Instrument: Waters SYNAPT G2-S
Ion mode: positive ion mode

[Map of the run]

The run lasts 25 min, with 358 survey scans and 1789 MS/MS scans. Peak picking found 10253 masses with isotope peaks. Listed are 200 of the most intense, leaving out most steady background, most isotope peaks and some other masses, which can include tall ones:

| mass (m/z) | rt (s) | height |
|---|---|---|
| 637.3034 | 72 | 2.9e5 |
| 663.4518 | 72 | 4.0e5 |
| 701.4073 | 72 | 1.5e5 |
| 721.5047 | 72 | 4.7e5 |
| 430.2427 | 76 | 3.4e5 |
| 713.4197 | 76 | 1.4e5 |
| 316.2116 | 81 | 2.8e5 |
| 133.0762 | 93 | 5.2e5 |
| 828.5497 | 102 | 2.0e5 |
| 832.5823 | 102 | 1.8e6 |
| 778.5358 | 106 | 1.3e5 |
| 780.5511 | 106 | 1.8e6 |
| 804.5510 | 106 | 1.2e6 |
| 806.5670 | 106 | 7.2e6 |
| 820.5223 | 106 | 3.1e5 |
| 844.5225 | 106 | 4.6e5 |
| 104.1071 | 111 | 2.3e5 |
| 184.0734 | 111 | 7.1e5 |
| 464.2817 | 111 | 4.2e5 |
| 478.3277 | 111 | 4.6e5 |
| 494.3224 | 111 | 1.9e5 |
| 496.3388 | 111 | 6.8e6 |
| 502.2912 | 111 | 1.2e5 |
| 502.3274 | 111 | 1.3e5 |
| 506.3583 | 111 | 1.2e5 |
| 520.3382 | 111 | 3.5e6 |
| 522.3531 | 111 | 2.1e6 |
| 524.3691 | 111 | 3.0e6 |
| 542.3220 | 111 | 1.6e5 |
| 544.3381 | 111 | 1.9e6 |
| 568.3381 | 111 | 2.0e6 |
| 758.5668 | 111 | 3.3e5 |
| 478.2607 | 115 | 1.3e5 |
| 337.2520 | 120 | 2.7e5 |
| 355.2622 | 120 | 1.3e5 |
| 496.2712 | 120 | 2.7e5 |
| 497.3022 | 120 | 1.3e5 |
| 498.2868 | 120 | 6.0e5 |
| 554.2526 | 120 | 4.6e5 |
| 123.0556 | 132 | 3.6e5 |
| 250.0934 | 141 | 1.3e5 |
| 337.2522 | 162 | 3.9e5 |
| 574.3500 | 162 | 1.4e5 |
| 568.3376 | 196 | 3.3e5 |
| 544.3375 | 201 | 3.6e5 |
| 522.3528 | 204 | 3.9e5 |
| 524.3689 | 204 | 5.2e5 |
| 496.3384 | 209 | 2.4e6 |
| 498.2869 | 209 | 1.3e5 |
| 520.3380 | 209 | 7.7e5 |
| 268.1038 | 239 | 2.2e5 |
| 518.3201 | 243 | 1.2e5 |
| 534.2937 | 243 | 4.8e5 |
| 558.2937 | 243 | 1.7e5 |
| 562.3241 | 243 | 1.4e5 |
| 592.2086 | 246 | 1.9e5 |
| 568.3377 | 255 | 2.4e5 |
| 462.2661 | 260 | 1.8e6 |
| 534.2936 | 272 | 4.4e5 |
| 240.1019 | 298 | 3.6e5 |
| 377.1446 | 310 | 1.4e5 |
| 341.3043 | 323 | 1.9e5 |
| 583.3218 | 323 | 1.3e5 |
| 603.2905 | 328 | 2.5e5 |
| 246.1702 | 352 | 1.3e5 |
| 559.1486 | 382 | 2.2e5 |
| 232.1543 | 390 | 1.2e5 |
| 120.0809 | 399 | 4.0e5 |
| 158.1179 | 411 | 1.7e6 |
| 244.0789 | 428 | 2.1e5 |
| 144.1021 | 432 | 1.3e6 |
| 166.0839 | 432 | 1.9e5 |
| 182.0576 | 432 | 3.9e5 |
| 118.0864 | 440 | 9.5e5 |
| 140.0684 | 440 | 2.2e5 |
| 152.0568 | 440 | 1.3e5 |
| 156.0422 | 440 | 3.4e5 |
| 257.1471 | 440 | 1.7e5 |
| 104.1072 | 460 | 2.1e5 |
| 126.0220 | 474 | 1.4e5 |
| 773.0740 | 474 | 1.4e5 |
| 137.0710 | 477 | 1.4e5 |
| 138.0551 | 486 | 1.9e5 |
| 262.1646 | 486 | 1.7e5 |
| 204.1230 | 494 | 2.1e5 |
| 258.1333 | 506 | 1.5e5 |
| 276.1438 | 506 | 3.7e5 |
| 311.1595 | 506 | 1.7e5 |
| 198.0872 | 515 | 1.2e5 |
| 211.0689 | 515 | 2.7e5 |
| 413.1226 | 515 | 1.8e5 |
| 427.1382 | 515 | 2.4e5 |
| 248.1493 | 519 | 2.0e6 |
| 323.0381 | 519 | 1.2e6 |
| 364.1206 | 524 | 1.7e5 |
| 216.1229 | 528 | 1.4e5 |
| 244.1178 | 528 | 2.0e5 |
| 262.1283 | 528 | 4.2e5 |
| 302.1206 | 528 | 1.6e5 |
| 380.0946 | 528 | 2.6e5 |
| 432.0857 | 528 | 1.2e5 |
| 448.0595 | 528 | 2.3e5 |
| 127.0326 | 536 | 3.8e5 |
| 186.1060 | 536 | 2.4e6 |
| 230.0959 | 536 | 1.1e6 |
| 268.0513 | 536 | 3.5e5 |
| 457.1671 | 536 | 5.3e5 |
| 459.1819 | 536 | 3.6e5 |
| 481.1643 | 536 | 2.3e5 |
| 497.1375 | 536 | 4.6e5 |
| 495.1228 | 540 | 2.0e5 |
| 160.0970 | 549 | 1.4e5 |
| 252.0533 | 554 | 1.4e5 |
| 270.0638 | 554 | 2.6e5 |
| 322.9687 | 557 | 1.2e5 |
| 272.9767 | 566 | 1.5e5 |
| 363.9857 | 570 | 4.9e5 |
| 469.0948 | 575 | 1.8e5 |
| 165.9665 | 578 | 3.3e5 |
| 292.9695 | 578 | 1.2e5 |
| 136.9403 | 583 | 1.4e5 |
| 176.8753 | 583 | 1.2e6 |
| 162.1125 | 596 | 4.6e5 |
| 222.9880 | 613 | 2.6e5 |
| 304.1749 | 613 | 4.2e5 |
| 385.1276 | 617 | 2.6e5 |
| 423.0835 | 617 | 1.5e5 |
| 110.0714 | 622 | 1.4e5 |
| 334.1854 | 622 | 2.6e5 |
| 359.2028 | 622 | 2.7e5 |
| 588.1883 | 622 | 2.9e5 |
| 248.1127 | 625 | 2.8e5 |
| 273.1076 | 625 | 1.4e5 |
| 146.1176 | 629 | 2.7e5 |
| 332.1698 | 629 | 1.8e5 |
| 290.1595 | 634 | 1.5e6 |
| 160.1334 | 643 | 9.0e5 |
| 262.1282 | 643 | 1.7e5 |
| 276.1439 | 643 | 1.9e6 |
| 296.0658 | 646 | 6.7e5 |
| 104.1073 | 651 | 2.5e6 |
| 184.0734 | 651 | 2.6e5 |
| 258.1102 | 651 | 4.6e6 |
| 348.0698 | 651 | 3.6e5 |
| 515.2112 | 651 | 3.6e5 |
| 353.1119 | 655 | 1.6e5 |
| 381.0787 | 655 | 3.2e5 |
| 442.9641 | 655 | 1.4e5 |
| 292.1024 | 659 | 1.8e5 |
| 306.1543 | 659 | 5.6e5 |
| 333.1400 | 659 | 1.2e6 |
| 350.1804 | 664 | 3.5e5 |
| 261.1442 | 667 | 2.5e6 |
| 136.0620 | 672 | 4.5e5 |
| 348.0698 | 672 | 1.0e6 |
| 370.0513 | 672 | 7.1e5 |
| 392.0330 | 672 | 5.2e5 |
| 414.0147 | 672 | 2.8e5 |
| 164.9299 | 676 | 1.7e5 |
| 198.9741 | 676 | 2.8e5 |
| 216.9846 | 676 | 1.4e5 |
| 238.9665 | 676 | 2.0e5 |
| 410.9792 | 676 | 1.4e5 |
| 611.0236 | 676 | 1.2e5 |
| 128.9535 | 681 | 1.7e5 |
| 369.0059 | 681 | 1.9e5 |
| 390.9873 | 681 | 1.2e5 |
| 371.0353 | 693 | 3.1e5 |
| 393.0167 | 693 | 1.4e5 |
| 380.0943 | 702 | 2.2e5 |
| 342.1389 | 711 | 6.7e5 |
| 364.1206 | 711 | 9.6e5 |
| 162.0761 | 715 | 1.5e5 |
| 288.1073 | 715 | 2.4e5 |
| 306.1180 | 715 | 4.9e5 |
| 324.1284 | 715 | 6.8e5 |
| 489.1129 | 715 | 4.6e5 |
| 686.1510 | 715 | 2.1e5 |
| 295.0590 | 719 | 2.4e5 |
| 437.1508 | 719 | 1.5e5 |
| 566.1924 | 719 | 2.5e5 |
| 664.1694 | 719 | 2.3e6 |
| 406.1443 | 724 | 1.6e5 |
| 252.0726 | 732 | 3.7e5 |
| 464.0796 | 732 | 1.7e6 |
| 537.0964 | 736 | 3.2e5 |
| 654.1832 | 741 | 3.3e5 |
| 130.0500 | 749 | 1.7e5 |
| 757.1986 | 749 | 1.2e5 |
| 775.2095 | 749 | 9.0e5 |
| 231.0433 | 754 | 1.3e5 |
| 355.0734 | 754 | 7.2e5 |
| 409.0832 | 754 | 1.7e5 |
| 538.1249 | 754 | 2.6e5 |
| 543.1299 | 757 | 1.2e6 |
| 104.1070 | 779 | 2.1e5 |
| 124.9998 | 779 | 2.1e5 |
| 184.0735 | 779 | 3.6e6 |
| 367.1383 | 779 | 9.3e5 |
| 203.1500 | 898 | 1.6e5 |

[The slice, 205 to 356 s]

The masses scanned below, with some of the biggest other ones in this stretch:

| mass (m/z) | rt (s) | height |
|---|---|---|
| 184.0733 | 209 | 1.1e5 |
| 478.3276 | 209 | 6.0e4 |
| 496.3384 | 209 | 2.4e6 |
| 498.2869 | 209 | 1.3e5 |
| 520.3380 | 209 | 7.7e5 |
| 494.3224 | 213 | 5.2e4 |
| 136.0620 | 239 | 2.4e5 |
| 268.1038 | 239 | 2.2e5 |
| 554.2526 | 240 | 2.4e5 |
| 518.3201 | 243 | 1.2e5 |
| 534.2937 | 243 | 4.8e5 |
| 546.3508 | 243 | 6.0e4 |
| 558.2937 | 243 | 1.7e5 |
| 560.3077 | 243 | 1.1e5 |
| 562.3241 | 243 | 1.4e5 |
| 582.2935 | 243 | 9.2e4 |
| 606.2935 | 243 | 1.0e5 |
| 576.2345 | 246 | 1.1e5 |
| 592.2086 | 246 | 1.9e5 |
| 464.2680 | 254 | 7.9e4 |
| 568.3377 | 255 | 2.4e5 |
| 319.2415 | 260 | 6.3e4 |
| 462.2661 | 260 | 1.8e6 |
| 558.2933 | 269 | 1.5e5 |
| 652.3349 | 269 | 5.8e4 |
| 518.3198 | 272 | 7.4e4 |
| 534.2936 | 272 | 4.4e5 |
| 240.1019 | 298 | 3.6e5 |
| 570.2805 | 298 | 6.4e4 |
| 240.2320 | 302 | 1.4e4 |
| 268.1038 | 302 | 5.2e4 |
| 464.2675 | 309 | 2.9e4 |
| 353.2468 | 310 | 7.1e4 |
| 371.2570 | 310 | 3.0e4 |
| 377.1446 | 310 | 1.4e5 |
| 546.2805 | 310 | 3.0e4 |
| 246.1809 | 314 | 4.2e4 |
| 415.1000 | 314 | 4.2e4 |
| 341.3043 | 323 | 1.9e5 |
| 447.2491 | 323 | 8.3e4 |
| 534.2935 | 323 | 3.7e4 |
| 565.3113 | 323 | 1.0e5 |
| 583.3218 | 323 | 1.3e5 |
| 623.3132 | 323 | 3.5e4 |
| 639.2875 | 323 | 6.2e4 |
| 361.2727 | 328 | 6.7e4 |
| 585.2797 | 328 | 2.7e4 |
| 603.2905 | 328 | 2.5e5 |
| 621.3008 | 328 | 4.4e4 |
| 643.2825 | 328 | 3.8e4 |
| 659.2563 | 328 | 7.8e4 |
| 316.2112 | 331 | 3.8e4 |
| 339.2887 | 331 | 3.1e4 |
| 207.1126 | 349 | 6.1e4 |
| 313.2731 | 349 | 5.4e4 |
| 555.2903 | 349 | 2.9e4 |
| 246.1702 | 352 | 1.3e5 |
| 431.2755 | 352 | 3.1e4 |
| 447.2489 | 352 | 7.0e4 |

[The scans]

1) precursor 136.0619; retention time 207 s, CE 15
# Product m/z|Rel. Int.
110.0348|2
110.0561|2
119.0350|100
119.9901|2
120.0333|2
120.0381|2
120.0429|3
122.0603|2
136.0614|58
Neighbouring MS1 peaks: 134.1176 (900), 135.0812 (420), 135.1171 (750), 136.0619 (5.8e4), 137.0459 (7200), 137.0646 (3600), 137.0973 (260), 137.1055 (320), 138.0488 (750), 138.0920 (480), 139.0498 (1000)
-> The ion is C5H6N5+. Estimated probability 0.98. Class: Imidazopyrimidines.
Peaks:
  136.0614 = C5H6N5+ precursor
  119.0350 = C5H3N4+ loss of NH3

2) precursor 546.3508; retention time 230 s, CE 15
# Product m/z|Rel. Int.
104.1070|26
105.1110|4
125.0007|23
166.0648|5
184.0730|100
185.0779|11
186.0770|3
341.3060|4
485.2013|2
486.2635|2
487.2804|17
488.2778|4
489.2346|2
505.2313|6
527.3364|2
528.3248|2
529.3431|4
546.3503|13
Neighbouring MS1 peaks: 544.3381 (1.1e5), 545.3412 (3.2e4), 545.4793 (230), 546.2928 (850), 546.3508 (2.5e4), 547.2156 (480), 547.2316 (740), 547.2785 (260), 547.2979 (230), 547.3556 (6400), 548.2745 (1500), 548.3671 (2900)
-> The ion is C26H54NNaO7P+. Estimated probability 0.98. Class: Glycerophospholipids.
Peaks:
  546.3503 = C26H54NNaO7P+ precursor
  487.2804 = C23H45NaO7P+ loss of C3H9N
  166.0648 = C12H8N+
  104.1070 = C5H14NO+

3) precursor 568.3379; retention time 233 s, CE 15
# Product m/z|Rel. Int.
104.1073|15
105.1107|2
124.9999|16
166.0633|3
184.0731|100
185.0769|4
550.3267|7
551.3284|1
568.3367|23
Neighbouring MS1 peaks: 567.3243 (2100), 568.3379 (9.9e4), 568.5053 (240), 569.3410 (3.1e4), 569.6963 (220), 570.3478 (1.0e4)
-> Lipid: LPC 22:6 (C30H50NO7P, [M+H]+). Double-bond position and branching are not determined.
Peaks:
  568.3367 = C30H51NO7P+ precursor
  550.3267 = C30H49NO6P+ loss of H2O
  184.0731 = C5H15NO4P+
  124.9999 = C2H6O4P+
  104.1073 = C5H14NO+

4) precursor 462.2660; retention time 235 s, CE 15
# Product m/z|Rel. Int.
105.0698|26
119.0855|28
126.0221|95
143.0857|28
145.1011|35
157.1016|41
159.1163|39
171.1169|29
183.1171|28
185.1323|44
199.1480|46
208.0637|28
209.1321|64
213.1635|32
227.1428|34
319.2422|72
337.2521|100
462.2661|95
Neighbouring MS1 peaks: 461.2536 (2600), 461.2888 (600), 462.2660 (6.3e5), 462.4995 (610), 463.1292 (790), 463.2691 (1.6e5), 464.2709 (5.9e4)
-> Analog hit: Taurodeoxycholic acid | CC(CCC(=O)NCCS(=O)(=O)O)C1CCC2C3CCC4CC(O)CCC4(C)C3CC(O)C12C | [M+H-2H2O]+ | delta -2.0157 | -H2. (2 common, 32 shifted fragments) Ion formula C26H40NO4S+. The formula is firmer than the structure.
Peaks:
  462.2661 = C26H40NO4S+ precursor
  337.2521 = C24H33O+
  319.2422 = C24H31+
  227.1428 = C16H19O+
  213.1635 = C16H21+
  209.1321 = C16H17+
  208.0637 = C7H14NO4S+
  199.1480 = C15H19+
  185.1323 = C14H17+
  183.1171 = C14H15+
  171.1169 = C13H15+
  159.1163 = C12H15+
  157.1016 = C12H13+
  145.1011 = C11H13+
  143.0857 = C11H11+
  126.0221 = C2H8NO3S+
  119.0855 = C9H11+
  105.0698 = C8H9+

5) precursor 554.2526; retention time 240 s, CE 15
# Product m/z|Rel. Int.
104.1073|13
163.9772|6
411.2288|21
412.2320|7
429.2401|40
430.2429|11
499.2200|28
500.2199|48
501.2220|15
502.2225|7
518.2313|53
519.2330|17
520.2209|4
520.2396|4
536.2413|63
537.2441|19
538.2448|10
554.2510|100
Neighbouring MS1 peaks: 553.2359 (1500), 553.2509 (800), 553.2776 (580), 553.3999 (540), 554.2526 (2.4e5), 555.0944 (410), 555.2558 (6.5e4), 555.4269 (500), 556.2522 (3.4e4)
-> Ion C27H33FN7O5+; neutral C27H32FN7O5, RDBE 15; structure open.
Peaks:
  554.2510 = C27H33FN7O5+ precursor
  536.2413 = C27H31FN7O4+ loss of H2O
  518.2313 = C27H29FN7O3+ loss of 2 H2O
  500.2199 = C27H27FN7O2+ loss of 3 H2O
  499.2200 = C25H30FN5O5+•
  104.1073 = C5H14NO+

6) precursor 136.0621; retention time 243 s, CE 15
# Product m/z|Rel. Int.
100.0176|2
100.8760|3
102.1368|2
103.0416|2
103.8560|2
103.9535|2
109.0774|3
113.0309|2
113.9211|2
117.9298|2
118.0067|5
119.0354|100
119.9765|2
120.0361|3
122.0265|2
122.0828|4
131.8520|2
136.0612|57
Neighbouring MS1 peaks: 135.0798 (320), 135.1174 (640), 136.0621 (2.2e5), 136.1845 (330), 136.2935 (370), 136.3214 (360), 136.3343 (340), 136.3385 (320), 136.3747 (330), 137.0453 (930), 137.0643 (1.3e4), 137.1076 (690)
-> The ion is C5H6N5+. Estimated probability 0.98. Class: Imidazopyrimidines.
Peaks:
  136.0612 = C5H6N5+ precursor
  119.0354 = C5H3N4+ loss of NH3

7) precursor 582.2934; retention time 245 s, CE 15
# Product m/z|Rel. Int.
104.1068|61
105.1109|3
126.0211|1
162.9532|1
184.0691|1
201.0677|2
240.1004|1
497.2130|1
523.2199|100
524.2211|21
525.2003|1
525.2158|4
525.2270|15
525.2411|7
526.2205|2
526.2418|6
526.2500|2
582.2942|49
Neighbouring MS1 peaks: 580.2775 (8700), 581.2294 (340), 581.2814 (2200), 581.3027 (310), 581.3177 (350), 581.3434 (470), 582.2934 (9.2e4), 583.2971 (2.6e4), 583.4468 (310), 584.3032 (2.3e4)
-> Best ion formula, uncertain: C28H50KNO7P+. Estimated probability 0.58.
Peaks:
  582.2942 = C28H50KNO7P+ precursor
  525.2270 = C24H41KNO7P+•
  523.2199 = C25H41KO7P+ loss of C3H9N
  104.1068 = C5H14NO+

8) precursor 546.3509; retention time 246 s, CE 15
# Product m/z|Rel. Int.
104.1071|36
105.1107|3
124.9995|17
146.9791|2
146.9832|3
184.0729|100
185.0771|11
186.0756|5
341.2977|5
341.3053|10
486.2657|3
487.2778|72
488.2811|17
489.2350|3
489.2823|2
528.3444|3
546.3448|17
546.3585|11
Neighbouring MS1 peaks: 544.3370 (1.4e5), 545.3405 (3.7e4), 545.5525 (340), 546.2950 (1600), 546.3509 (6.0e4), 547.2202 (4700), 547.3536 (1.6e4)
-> The ion is C26H54NNaO7P+. Estimated probability 0.98. Class: Glycerophospholipids.
Peaks:
  546.3585 = C26H54NNaO7P+ precursor
  487.2778 = C23H45NaO7P+ loss of C3H9N
  341.3053 = C21H41O3+
  104.1071 = C5H14NO+

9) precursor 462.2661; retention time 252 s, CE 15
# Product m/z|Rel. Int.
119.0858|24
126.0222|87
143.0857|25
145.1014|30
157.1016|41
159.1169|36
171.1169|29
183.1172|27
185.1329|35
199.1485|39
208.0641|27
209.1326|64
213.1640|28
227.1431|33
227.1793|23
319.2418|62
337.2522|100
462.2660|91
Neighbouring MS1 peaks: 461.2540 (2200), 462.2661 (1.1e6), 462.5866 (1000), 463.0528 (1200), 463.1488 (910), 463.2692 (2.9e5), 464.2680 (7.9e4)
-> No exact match. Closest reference: Taurodeoxycholic acid, CC(CCC(=O)NCCS(=O)(=O)O)C1CCC2C3CCC4CC(O)CCC4(C)C3CC(O)C12C ([M+H-2H2O]+ 464.2829), shifted by -2.0157 (-H2). (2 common, 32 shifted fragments) That gives C26H40NO4S+. The link is tentative.
Peaks:
  462.2660 = C26H40NO4S+ precursor
  337.2522 = C24H33O+
  319.2418 = C24H31+
  227.1793 = C17H23+
  227.1431 = C16H19O+
  213.1640 = C16H21+
  209.1326 = C16H17+
  208.0641 = C7H14NO4S+
  199.1485 = C15H19+
  185.1329 = C14H17+
  183.1172 = C14H15+
  171.1169 = C13H15+
  159.1169 = C12H15+
  157.1016 = C12H13+
  145.1014 = C11H13+
  143.0857 = C11H11+
  126.0222 = C2H8NO3S+
  119.0858 = C9H11+

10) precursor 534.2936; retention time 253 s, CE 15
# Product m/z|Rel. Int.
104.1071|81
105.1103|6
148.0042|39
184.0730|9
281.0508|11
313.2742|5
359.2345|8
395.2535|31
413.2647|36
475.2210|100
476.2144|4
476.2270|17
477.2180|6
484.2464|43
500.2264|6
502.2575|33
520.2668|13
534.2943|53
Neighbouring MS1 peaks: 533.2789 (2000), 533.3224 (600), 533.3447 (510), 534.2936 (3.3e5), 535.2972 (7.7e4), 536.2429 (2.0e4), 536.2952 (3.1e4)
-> Probably LPC 16:0, C24H50NO7P, as [M+K]+. Estimated probability 0.81.
Peaks:
  534.2943 = C24H50KNO7P+ precursor
  475.2210 = C21H41KO7P+ loss of C3H9N
  313.2742 = C19H37O3+
  104.1071 = C5H14NO+

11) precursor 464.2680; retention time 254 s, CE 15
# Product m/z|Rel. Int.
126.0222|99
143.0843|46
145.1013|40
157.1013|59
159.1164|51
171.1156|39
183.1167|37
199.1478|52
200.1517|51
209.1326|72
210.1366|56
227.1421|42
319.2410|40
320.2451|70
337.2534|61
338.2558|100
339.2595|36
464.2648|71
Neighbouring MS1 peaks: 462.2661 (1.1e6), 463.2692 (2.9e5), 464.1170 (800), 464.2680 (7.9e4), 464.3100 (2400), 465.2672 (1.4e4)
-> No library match. Formula: undetermined. Fragments with one fitting formula: 159.1164 C12H15+, 157.1013 C12H13+, 145.1013 C11H13+.

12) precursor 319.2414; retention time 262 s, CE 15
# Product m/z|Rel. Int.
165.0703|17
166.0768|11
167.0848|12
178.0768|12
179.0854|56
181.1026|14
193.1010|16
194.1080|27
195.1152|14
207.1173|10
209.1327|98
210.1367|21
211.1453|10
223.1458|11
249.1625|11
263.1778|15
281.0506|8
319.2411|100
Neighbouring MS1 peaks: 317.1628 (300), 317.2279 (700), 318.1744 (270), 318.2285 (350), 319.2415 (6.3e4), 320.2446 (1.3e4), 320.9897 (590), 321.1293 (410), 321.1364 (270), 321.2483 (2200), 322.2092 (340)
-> This mass peaks at the same time as that of scan 4, whose fragments include this mass, so it may be a piece broken off in the ion source. From this scan alone: Best ion formula, uncertain: C24H31+. Another ion of the same compound would help confirm this. Estimated probability 0.81.
Peaks:
  319.2411 = C24H31+ precursor
  249.1625 = C19H21+ loss of C5H10
  209.1327 = C16H17+
  207.1173 = C16H15+
  194.1080 = C15H14+•
  193.1010 = C15H13+
  179.0854 = C14H11+
  178.0768 = C14H10+•
  167.0848 = C13H11+
  166.0768 = C13H10+•
  165.0703 = C13H9+

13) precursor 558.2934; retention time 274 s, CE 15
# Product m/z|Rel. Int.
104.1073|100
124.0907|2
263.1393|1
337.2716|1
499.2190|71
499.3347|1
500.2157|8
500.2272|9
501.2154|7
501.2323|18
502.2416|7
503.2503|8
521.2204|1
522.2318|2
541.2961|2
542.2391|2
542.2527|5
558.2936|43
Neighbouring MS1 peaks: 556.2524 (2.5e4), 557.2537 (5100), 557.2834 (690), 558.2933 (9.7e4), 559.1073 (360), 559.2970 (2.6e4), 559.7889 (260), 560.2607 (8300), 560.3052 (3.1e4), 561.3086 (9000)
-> Probably LPC 18:2, C26H50NO7P, as [M+K]+. Another ion of the same compound would help confirm this. Estimated probability 0.70.
Peaks:
  558.2936 = C26H50KNO7P+ precursor
  500.2157 = C22H40KNO7P+ loss of C4H10
  104.1073 = C5H14NO+

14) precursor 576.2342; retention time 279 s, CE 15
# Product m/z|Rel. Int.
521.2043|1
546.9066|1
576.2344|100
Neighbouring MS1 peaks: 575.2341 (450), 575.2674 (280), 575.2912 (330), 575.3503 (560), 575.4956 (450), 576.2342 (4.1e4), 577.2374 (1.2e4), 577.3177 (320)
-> Best ion formula, uncertain: C26H44KNNaO7S+. Another ion of the same compound would help confirm this.

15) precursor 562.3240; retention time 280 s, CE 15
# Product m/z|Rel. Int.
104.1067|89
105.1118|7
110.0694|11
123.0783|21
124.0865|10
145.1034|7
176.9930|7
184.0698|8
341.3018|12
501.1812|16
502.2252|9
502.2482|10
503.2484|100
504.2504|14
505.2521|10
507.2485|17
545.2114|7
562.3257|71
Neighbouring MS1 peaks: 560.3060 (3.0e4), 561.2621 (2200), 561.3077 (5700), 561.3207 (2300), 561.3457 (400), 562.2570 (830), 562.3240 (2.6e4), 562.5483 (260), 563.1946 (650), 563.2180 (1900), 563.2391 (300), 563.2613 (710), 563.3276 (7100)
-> Best ion formula, uncertain: C26H54KNO7P+. This scan alone may not settle the call.

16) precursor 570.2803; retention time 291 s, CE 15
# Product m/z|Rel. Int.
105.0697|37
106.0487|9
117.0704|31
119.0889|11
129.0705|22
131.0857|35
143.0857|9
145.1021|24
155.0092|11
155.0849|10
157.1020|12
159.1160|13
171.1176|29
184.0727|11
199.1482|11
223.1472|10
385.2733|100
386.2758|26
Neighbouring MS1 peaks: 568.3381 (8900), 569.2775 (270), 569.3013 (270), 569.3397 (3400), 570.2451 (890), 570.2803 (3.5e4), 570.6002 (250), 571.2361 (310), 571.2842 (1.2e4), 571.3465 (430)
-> C28H44NO9P, [M+H]+: LPS 22:6 or an isomer (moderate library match). Class: lysophosphatidylserine.
Peaks:
  223.1472 = C17H19+
  199.1482 = C15H19+
  171.1176 = C13H15+
  159.1160 = C12H15+
  157.1020 = C12H13+
  145.1021 = C11H13+
  143.0857 = C11H11+
  131.0857 = C10H11+
  129.0705 = C10H9+
  117.0704 = C9H9+
  105.0697 = C8H9+

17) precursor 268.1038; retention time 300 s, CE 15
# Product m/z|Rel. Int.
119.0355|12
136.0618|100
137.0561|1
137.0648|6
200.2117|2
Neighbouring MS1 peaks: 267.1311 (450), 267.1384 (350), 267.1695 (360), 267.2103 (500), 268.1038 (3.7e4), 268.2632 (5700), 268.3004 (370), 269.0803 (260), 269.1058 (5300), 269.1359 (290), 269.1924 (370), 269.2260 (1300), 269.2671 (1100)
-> [M+H]+ of C10H13N5O4; a weak lead is Adenosine, Nc1ncnc2c1ncn2C1OC(CO)C(O)C1O or something close to it. Estimated probability 0.62.
Chance of each structure for C10H13N5O4 [M+H]+:
  Adenosine, Nc1ncnc2c1ncn2C1OC(CO)C(O)C1O 0.38
  not listed 0.62
Peaks:
  136.0618 = C5H6N5+
  119.0355 = C5H3N4+

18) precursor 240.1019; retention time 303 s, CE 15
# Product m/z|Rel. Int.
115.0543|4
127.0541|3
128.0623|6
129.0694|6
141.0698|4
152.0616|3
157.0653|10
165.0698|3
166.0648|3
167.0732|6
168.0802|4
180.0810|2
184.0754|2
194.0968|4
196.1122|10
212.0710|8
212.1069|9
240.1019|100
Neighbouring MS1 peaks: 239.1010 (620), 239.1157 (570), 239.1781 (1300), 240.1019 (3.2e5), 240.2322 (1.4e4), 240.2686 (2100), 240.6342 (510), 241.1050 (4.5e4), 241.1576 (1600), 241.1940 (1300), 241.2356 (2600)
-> Likely calcium adduct ion: CaC9H18N3O2+. Estimated probability 0.54.

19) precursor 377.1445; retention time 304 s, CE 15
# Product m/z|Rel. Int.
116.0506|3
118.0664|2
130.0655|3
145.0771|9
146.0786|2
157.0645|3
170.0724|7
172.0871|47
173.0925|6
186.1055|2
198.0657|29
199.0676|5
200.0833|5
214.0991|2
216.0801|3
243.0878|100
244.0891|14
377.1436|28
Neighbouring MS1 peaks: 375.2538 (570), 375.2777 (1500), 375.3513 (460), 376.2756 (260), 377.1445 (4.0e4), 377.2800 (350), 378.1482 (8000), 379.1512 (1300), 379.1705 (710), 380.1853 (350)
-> [M+H]+ of C17H20N4O6; best candidate, uncertain: Riboflavin, Cc1cc2nc3c(=O)[nH]c(=O)nc-3n(CC(O)C(O)C(O)CO)c2cc1C. Estimated probability 0.62. Class: Pteridines and derivatives.
Chance of each structure for C17H20N4O6 [M+H]+:
  Riboflavin, Cc1cc2nc3c(=O)[nH]c(=O)nc-3n(CC(O)C(O)C(O)CO)c2cc1C 0.62
  not listed 0.38
Peaks:
  377.1436 = C17H21N4O6+ precursor
  243.0878 = C12H11N4O2+
  198.0657 = C11H8N3O+
  172.0871 = C10H10N3+

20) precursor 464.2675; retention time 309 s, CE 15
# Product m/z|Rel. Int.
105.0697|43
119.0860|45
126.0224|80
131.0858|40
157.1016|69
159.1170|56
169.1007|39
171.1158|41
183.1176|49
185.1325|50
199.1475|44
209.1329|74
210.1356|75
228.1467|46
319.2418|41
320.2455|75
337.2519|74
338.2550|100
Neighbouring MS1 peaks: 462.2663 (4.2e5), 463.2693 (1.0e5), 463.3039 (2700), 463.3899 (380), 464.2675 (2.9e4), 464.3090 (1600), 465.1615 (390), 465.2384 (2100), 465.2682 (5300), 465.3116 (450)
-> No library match. Formula: undetermined. Fragments with one fitting formula: 169.1007 C13H13+, 159.1170 C12H15+, 157.1016 C12H13+, 131.0858 C10H11+, 119.0860 C9H11+, 105.0697 C8H9+.

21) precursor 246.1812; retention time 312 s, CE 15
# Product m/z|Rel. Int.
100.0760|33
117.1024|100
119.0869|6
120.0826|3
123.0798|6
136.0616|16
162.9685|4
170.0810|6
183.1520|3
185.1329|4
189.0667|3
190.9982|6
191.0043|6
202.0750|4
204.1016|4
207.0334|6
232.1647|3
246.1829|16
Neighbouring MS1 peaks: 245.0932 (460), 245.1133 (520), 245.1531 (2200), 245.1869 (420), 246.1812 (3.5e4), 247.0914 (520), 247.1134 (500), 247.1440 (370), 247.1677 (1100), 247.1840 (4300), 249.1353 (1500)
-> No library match. Candidate ion formulas, none certain: C11H24N3O3+ 0.24. Fragments with one fitting formula: 117.1024 C5H13N2O+, 100.0760 C5H10NO+.

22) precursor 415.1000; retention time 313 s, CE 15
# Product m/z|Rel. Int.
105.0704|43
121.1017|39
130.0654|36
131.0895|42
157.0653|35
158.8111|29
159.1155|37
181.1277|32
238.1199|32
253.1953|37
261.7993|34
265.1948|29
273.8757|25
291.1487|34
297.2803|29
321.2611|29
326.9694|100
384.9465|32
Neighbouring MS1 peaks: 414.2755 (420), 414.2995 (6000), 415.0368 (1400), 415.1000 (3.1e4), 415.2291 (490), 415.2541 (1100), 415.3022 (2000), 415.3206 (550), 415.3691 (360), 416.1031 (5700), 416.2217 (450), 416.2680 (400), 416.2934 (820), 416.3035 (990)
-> Comes out with scan 19, and together they fit one molecule, C17H20N4O6, as [M+H]+ there and [M+K]+ here. The ion is then C17H20KN4O6+.

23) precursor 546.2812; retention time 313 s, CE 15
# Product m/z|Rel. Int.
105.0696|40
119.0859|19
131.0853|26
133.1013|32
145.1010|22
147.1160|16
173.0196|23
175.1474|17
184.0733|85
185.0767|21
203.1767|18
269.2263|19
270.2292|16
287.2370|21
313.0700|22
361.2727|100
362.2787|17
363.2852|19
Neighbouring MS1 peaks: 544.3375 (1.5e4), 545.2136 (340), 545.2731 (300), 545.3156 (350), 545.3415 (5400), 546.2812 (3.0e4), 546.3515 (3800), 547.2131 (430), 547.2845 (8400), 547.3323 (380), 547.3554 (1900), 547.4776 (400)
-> Tentatively the lipid LPS 20:4 (C26H44NO9P, [M+H]+). This spectrum alone may not be enough to confirm it. Estimated probability 0.55.
Peaks:
  361.2727 = C23H37O3+
  313.0700 = C10H18O9P+
  287.2370 = C20H31O+
  269.2263 = C20H29+
  184.0733 = C5H15NO4P+
  175.1474 = C13H19+
  147.1160 = C11H15+
  145.1010 = C11H13+
  133.1013 = C10H13+
  131.0853 = C10H11+
  119.0859 = C9H11+
  105.0696 = C8H9+

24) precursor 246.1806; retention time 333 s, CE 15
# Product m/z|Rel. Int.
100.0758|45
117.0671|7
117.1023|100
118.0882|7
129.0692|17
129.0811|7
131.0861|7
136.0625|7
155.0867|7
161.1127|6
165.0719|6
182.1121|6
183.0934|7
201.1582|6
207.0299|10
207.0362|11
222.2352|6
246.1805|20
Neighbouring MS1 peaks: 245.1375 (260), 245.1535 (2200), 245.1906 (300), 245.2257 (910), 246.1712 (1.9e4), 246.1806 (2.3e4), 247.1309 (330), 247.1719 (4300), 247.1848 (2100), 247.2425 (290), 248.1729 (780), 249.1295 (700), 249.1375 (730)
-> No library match. Candidate ion formulas, none certain: C11H24N3O3+ 0.64. The first would be C11H23N3O3 as [M+H]+. Under C11H24N3O3+: fragments: 131.0861 C10H11+, 129.0692 C10H9+, 117.1023 C5H13N2O+, 100.0758 C5H10NO+. The spectrum may be mixed.

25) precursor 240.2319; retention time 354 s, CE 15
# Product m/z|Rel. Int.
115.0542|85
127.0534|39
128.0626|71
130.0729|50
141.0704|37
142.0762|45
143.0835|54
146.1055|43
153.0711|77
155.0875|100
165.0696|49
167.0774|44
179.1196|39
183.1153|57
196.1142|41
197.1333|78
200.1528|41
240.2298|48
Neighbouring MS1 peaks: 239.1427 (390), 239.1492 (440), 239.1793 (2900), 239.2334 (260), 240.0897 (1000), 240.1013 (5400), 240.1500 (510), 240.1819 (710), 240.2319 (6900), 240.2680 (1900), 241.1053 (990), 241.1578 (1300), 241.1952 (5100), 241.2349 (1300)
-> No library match. Formula: undetermined. The spectrum may be mixed.

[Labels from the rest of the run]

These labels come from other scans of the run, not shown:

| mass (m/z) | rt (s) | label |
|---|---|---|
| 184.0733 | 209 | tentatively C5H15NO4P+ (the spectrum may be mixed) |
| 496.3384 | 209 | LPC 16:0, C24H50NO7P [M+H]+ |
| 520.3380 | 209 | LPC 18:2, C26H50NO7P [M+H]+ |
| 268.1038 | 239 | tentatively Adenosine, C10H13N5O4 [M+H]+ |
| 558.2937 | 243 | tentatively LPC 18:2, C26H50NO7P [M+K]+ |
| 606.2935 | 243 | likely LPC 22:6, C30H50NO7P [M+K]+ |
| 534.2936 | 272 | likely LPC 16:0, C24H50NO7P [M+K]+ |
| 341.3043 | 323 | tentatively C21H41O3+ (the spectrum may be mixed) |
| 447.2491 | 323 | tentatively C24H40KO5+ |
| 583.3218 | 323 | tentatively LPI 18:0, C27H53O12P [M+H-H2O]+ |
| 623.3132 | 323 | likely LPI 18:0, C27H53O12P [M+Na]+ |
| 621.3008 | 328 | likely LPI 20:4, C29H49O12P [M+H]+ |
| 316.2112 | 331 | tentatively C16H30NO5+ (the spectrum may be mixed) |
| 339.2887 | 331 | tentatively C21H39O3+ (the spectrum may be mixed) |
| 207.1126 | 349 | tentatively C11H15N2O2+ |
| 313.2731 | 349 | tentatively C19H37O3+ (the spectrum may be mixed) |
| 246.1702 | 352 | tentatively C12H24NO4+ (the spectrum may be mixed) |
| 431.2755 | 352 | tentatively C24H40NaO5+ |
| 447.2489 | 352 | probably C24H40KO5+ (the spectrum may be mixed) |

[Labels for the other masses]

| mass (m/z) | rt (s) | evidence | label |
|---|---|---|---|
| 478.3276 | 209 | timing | probably [M+H-H2O]+ of the molecule that gives 496.3384 (LPC 16:0) |
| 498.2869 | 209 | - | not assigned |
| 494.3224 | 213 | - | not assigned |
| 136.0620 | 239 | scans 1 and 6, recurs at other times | C5H6N5+ (perhaps background, or a peak's tail) |
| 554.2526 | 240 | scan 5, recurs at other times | C27H33FN7O5+ (perhaps background, or a peak's tail) |
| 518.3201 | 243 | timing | probably [M+Na]+ of the molecule that gives 534.2937 (likely LPC 16:0) |
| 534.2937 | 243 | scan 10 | likely LPC 16:0, C24H50NO7P [M+K]+ |
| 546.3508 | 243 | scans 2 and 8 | C26H54NNaO7P+ |
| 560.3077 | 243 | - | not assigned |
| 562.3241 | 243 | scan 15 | tentatively C26H54KNO7P+ |
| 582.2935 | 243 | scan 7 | tentatively C28H50KNO7P+ |
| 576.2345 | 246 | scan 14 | tentatively C26H44KNNaO7S+ |
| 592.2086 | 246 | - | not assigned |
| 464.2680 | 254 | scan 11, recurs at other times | not assigned (perhaps background, or a peak's tail) |
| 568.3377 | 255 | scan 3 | LPC 22:6, C30H50NO7P [M+H]+ |
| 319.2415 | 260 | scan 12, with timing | C24H31+, probably an in-source fragment of the molecule that gives 462.2661 (C26H40NO4S+) |
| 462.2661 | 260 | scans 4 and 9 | C26H40NO4S+ |
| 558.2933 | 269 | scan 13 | likely LPC 18:2, C26H50NO7P [M+K]+ |
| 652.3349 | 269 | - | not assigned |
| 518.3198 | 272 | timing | probably [M+Na]+ of the molecule that gives 534.2936 (likely LPC 16:0) |
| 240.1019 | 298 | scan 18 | probably a calcium adduct ion |
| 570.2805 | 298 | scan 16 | tentatively LPS 22:6 or an isomer, C28H44NO9P [M+H]+ |
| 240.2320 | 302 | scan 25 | not assigned |
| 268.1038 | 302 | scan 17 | tentatively Adenosine or an isomer, C10H13N5O4 [M+H]+ |
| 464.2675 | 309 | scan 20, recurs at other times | not assigned (perhaps background, or a peak's tail) |
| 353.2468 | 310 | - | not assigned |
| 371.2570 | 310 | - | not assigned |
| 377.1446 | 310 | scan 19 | tentatively Riboflavin, C17H20N4O6 [M+H]+ |
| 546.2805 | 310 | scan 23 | tentatively LPS 20:4, C26H44NO9P [M+H]+ |
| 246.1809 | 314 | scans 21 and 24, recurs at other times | not assigned (perhaps background, or a peak's tail) |
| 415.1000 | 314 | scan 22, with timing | probably [M+K]+ of the molecule that gives 377.1446 (tentatively Riboflavin) |
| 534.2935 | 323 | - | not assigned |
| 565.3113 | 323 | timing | probably [M+H-2H2O]+ of the molecule that gives 583.3218 (tentatively LPI 18:0) |
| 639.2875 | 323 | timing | probably [M+K]+ of the molecule that gives 623.3132 (likely LPI 18:0) |
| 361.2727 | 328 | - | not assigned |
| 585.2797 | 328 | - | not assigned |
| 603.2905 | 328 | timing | probably [M+H-H2O]+ of the molecule that gives 621.3008 (likely LPI 20:4) |
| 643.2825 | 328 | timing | probably [M+Na]+ of the molecule that gives 621.3008 (likely LPI 20:4) |
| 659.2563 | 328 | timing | probably [M+K]+ of the molecule that gives 621.3008 (likely LPI 20:4) |
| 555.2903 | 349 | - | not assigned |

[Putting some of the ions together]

- At 209 s, 2 masses probably come from one molecule, LPC 16:0 (C24H50NO7P): 496.3384 [M+H]+ and 478.3276 [M+H-H2O]+.
- At 243 s, 2 masses probably come from one molecule, likely LPC 16:0 (C24H50NO7P): 534.2937 [M+K]+ and 518.3201 [M+Na]+.
- At 272 s, 2 masses probably come from one molecule, likely LPC 16:0 (C24H50NO7P): 534.2936 [M+K]+ and 518.3198 [M+Na]+.
- At 310 s, 2 masses probably come from one molecule, tentatively Riboflavin (C17H20N4O6): 377.1446 [M+H]+ and 415.1000 [M+K]+.
- At 323 s, 2 masses probably come from one molecule, likely LPI 18:0 (C27H53O12P): 623.3132 [M+Na]+ and 639.2875 [M+K]+.
- At 323 s, 2 masses probably come from one molecule, tentatively LPI 18:0 (C27H53O12P): 583.3218 [M+H-H2O]+ and 565.3113 [M+H-2H2O]+.
- At 328 s, 4 masses probably come from one molecule, likely LPI 20:4 (C29H49O12P): 621.3008 [M+H]+, 643.2825 [M+Na]+, 659.2563 [M+K]+ and 603.2905 [M+H-H2O]+.